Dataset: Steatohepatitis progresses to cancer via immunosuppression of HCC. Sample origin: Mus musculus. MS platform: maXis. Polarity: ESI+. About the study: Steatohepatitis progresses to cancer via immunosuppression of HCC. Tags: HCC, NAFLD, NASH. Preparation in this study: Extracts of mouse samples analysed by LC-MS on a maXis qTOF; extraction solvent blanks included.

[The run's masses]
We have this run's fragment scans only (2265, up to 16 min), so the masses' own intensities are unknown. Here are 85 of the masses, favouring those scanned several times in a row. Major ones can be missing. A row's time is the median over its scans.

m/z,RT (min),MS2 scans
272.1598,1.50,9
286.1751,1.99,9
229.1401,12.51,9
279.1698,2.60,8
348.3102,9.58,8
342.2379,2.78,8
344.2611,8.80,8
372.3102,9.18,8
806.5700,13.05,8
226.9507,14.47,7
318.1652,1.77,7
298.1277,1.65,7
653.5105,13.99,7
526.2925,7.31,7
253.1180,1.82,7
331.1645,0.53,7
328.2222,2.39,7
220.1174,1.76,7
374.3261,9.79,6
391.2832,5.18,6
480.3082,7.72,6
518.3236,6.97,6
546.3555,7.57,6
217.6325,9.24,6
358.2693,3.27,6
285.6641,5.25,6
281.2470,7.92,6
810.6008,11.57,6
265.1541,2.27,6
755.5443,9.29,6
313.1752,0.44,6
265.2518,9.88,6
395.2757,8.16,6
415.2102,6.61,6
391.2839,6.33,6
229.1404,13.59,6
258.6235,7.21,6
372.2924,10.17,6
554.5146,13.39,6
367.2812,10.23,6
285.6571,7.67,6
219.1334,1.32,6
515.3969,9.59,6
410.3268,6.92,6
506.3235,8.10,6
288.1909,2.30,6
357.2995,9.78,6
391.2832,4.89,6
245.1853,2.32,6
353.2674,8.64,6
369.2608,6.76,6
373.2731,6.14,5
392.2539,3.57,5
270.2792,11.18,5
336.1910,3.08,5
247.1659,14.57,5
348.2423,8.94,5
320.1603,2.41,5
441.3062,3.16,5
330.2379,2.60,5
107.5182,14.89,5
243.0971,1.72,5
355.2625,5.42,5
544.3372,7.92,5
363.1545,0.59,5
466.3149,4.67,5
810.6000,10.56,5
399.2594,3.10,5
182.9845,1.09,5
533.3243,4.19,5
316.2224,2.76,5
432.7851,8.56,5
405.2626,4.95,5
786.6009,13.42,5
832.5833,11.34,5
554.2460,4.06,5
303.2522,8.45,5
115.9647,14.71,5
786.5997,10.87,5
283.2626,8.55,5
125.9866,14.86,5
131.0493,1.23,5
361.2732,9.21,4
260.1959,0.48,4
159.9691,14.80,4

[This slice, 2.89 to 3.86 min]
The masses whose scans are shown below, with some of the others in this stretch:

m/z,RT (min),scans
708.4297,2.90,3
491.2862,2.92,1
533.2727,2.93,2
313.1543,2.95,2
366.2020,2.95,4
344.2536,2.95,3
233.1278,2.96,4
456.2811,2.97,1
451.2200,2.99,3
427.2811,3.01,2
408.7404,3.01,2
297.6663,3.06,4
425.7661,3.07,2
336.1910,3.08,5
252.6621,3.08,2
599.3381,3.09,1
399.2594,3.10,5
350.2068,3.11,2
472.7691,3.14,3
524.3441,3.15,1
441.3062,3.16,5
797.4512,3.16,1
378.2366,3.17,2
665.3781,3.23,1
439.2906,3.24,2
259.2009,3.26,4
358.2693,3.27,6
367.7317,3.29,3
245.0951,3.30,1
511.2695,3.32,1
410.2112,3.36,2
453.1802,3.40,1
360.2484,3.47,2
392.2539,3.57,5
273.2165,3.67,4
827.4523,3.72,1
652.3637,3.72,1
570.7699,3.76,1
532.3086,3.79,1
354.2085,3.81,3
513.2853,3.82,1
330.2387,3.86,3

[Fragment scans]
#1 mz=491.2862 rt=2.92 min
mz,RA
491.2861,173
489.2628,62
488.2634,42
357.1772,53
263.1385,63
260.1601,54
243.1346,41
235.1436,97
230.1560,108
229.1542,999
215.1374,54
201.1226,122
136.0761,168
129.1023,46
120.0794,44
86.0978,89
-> C25H39N4O6+; most likely C25H38N4O6 as [M+H]+. No structure assigned. Likely class: Carboxylic acids and derivatives.
Annotated peaks:
  m/z 129.1023 C6H13N2O+
  m/z 136.0761 C8H10NO+
  m/z 201.1226 C9H17N2O3+
  m/z 229.1542 C11H21N2O3+
  m/z 235.1436 C13H19N2O2+
  m/z 243.1346 C11H19N2O4+
  m/z 260.1601 C11H22N3O4+
  m/z 263.1385 C14H19N2O3+
  m/z 357.1772 C15H25N4O6+
  m/z 491.2861 precursor
Chance of each structure for C25H38N4O6 [M+H]+:
  tyrosyl-l-valyl-l-prolyl-l-leucine, CC(C)CC(NC(=O)C1CCCN1C(=O)C(NC(=O)C(N)Cc1ccc(O)cc1)C(C)C)C(=O)O (46%)
  CCC(C)C(NC(=O)C1CCCN1C(=O)C(NC(=O)C(N)Cc1ccc(O)cc1)C(C)C)C(=O)O (in silico) (9%)
  not listed (45%)

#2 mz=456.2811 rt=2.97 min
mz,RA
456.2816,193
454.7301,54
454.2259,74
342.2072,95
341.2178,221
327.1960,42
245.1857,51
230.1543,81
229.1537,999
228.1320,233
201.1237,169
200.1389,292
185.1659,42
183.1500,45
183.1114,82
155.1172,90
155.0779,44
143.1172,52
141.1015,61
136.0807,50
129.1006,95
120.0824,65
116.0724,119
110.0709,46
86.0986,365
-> C21H38N5O6+; most likely C21H37N5O6 as [M+H]+. No structure assigned.
Annotated peaks:
  m/z 110.0709 C5H8N3+
  m/z 141.1015 C7H13N2O+
  m/z 143.1172 C7H15N2O+
  m/z 183.1500 C10H19N2O+
  m/z 185.1659 C10H21N2O+
  m/z 200.1389 C9H18N3O2+
  m/z 201.1237 C9H17N2O3+
  m/z 245.1857 C12H25N2O3+
  m/z 341.2178 C16H29N4O4+
  m/z 456.2816 precursor

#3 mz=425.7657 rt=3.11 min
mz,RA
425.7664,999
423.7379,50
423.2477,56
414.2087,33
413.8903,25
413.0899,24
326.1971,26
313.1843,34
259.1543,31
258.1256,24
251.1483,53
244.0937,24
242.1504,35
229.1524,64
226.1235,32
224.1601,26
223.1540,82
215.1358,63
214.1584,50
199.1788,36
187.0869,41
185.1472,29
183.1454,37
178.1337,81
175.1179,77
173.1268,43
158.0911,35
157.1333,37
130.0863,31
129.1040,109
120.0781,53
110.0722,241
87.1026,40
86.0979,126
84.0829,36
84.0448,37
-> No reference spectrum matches. No confident formula. Fragments with one fitting formula: 130.0863 C6H12NO2+, 84.0448 C4H6NO+.

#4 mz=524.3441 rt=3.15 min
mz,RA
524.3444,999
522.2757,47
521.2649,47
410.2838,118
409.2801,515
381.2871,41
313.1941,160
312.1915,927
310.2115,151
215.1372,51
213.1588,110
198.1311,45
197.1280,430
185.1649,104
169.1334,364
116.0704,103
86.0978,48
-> C26H46N5O6+; most likely C26H45N5O6 as [M+H]+. No structure assigned. Likely class: Polypeptides.
Annotated peaks:
  m/z 116.0704 C5H10NO2+
  m/z 169.1334 C9H17N2O+
  m/z 185.1649 C10H21N2O+
  m/z 197.1280 C10H17N2O2+
  m/z 312.1915 C15H26N3O4+
  m/z 381.2871 C20H37N4O3+
  m/z 409.2801 C21H37N4O4+
  m/z 524.3444 precursor
Chance of each structure for C26H45N5O6 [M+H]+:
  CC(C)CC(NC(=O)C(N)C(C)C)C(=O)N1CCCC1C(=O)NC(C(=O)N1CCCC1C(=O)O)C(C)C (45%)
  CCC(C)C(NC(=O)C(N)C(C)C)C(=O)N1CCCC1C(=O)NC(C(=O)N1CCCC1C(=O)O)C(C)C (in silico) (5%)
  not listed (50%)

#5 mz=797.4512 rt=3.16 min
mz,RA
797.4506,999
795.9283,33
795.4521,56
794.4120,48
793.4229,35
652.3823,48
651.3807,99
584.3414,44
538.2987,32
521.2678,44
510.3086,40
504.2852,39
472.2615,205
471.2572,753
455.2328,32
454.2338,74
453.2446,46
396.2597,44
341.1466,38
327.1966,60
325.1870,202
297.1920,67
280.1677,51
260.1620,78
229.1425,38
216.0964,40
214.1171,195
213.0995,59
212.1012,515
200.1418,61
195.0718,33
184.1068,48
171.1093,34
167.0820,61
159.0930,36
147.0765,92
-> Best ion formula, uncertain: C35H61N10O11+.
Annotated peaks:
  m/z 147.0765 C5H11N2O3+
  m/z 167.0820 C8H11N2O2+
  m/z 195.0718 C4H11N4O5+
  m/z 260.1620 C12H18N7+
  m/z 327.1966 C21H27O3+
  m/z 454.2338 C25H32N3O5+
  m/z 455.2328 C13H31N10O8+
  m/z 521.2678 C19H37N8O9+
  m/z 797.4506 precursor

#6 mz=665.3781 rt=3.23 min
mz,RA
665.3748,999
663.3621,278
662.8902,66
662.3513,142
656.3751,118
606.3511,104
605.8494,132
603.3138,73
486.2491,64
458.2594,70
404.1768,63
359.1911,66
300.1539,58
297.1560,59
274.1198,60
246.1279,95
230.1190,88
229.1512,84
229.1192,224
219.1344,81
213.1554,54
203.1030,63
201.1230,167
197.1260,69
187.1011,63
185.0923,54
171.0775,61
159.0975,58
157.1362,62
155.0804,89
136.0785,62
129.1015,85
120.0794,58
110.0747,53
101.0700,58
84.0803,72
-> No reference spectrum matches. No confident formula. Fragments with one fitting formula: 84.0803 C5H10N+.

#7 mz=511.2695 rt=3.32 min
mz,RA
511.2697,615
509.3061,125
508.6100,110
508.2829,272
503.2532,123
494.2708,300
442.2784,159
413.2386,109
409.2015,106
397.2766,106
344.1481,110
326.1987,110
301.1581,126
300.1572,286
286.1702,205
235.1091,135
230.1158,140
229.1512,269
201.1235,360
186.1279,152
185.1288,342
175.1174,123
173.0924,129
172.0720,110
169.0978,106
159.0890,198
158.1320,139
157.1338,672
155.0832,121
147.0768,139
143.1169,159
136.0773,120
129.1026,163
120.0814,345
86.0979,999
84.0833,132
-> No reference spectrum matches. No confident formula. Fragments with one fitting formula: 173.0924 C7H13N2O3+, 172.0720 C6H10N3O3+, 169.0978 C8H13N2O2+, 157.1338 C8H17N2O+, 147.0768 C5H11N2O3+, 129.1026 C6H13N2O+, 120.0814 C8H10N+.

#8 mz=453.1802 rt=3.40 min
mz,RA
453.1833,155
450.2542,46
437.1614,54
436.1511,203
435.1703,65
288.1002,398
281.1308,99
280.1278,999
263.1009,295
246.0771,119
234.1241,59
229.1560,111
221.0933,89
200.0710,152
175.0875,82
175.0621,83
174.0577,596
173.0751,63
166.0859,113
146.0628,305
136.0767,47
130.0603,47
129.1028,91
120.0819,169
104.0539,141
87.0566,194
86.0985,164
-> C20H29N4O6S+; most likely C20H28N4O6S as [M+H]+. No structure assigned. Likely class: Polypeptides.
Annotated peaks:
  m/z 104.0539 C4H10NS+
  m/z 120.0819 C8H10N+
  m/z 129.1028 C6H13N2O+
  m/z 130.0603 C4H8N3O2+
  m/z 136.0767 C8H10NO+
  m/z 146.0628 C6H12NOS+
  m/z 166.0859 C9H12NO2+
  m/z 173.0751 C7H13N2OS+
  m/z 174.0577 C7H12NO2S+
  m/z 175.0875 C10H11N2O+
  m/z 221.0933 C11H13N2O3+
  m/z 229.1560 C11H21N2O3+
  m/z 234.1241 C12H16N3O2+
  m/z 246.0771 C13H12NO4+
  m/z 435.1703 C20H27N4O5S+ (loss of H2O)
  m/z 453.1833 precursor
Chance of each structure for C20H28N4O6S [M+H]+:
  CSCCC(NC(C)=O)C(=O)NC(CC(N)=O)C(=O)NC(Cc1ccccc1)C(=O)O (in silico) (22%)
  not listed (78%)

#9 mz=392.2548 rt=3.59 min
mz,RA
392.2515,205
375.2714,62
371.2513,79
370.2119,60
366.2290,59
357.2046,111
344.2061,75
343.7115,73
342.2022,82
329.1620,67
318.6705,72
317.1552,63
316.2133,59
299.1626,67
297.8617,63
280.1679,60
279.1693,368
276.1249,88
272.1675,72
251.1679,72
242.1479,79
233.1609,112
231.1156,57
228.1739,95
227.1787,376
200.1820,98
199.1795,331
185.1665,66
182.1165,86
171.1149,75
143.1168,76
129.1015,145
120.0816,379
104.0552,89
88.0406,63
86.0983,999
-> Best ion formula, uncertain: C21H34N3O4+.

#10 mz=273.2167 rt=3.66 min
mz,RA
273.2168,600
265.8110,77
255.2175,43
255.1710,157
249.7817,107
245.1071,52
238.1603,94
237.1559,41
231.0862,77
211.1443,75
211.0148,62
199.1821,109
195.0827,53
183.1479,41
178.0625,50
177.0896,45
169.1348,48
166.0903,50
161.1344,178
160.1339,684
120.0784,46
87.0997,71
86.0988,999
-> Best ion formula, uncertain: C14H29N2O3+. A better scan would help confirm this. Much of the strong signal is not assigned to this ion.

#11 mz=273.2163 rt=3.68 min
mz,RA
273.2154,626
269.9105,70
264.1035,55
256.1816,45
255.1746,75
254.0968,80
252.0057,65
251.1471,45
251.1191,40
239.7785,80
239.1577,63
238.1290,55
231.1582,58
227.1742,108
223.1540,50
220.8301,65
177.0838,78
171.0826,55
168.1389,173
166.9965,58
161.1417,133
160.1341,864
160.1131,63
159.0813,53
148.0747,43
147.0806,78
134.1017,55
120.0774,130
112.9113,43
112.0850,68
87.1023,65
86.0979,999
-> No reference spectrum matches. No confident formula. Mass differences fit C2H6O to 227.1742. Fragments with one fitting formula: 168.1389 C10H18NO+, 160.1341 C8H18NO2+.

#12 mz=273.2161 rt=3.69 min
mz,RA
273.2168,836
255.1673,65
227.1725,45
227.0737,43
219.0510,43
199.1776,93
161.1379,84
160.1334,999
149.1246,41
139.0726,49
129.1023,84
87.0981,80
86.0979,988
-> C14H29N2O3+; most likely C14H28N2O3 as [M+H]+. No structure assigned. A better scan would help confirm this.
Annotated peaks:
  m/z 129.1023 C6H13N2O+
  m/z 160.1334 C8H18NO2+
  m/z 273.2168 precursor

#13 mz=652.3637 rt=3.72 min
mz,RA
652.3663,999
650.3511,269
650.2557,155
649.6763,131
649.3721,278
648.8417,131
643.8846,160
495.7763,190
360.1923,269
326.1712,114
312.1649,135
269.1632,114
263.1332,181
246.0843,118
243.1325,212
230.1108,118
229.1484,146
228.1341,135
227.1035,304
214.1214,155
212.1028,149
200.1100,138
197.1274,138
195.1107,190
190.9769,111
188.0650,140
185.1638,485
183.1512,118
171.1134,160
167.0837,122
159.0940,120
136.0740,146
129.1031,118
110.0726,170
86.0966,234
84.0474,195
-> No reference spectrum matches. No confident formula. Fragments with one fitting formula: 171.1134 C8H15N2O2+, 129.1031 C6H13N2O+, 86.0966 C5H12N+.

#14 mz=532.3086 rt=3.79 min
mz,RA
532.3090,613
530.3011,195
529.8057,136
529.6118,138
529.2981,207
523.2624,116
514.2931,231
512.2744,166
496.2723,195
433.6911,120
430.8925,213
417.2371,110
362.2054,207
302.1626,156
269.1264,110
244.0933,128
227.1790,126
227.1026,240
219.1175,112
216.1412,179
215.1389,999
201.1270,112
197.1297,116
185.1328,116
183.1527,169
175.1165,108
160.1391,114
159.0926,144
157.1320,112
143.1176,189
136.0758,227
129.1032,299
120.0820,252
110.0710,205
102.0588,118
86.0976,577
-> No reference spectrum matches. No confident formula. Fragments with one fitting formula: 159.0926 C10H11N2+, 136.0758 C8H10NO+, 110.0710 C5H8N3+.

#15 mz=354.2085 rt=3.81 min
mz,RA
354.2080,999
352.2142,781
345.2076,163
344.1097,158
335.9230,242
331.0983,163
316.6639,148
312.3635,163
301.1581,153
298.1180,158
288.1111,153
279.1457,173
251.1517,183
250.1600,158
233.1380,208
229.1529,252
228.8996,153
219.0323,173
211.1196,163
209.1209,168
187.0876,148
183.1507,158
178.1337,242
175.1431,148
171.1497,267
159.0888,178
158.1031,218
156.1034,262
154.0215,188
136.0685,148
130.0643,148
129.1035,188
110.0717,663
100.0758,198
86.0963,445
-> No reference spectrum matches. No confident formula. Fragments with one fitting formula: 100.0758 C5H10NO+, 86.0963 C5H12N+.

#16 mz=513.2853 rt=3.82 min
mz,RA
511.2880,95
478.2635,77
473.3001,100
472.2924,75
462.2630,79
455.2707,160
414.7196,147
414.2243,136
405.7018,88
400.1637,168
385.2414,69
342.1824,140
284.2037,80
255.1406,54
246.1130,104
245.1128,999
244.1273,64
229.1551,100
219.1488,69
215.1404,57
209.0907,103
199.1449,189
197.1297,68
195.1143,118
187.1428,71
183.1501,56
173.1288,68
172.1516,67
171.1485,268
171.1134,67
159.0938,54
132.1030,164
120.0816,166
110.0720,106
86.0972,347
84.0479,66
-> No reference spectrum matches. No confident formula. Fragments with one fitting formula: 173.1288 C8H17N2O2+, 171.1134 C8H15N2O2+, 120.0816 C8H10N+, 86.0972 C5H12N+.

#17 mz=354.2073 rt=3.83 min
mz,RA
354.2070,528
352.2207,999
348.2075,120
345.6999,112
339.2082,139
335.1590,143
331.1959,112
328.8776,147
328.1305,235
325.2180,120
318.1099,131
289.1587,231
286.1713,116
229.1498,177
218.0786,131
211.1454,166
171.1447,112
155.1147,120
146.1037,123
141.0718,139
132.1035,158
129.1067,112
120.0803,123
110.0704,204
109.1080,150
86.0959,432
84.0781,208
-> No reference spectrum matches. No confident formula. Fragments with one fitting formula: 120.0803 C8H10N+, 86.0959 C5H12N+.

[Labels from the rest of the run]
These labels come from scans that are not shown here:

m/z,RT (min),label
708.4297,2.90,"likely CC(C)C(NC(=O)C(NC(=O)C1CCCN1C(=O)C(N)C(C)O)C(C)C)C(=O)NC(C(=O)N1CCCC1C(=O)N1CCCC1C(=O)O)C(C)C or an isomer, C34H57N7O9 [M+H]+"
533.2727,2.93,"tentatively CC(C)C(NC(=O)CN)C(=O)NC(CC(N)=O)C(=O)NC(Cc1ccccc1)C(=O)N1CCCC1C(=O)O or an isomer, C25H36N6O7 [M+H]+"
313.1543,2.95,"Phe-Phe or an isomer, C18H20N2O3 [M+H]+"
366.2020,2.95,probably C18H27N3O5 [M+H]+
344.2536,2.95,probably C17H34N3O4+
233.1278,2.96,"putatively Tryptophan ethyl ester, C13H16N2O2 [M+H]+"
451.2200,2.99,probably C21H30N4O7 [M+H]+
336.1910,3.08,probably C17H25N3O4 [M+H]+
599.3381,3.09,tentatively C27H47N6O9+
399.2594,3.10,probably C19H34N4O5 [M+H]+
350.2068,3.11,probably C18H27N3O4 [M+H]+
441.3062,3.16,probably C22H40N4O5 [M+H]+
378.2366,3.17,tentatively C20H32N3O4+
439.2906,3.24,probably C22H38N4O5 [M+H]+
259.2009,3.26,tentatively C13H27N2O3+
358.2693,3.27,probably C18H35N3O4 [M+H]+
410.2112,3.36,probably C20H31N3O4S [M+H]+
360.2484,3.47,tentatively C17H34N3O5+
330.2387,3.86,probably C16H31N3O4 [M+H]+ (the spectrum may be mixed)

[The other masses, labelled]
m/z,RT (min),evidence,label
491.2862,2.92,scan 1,probably C25H38N4O6 [M+H]+
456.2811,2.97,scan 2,probably C21H37N5O6 [M+H]+
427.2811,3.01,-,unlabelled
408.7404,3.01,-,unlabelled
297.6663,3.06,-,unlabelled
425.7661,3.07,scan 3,unlabelled
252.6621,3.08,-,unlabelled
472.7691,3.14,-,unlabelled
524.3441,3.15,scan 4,probably C26H45N5O6 [M+H]+
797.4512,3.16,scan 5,tentatively C35H61N10O11+
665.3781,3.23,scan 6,unlabelled
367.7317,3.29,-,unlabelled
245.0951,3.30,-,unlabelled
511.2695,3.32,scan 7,unlabelled
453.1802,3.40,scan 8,probably C20H28N4O6S [M+H]+
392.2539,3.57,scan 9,tentatively C21H34N3O4+
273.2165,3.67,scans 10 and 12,probably C14H28N2O3 [M+H]+
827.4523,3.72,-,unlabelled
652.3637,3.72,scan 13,unlabelled
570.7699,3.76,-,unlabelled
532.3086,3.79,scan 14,unlabelled
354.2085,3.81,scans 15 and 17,unlabelled
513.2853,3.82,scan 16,unlabelled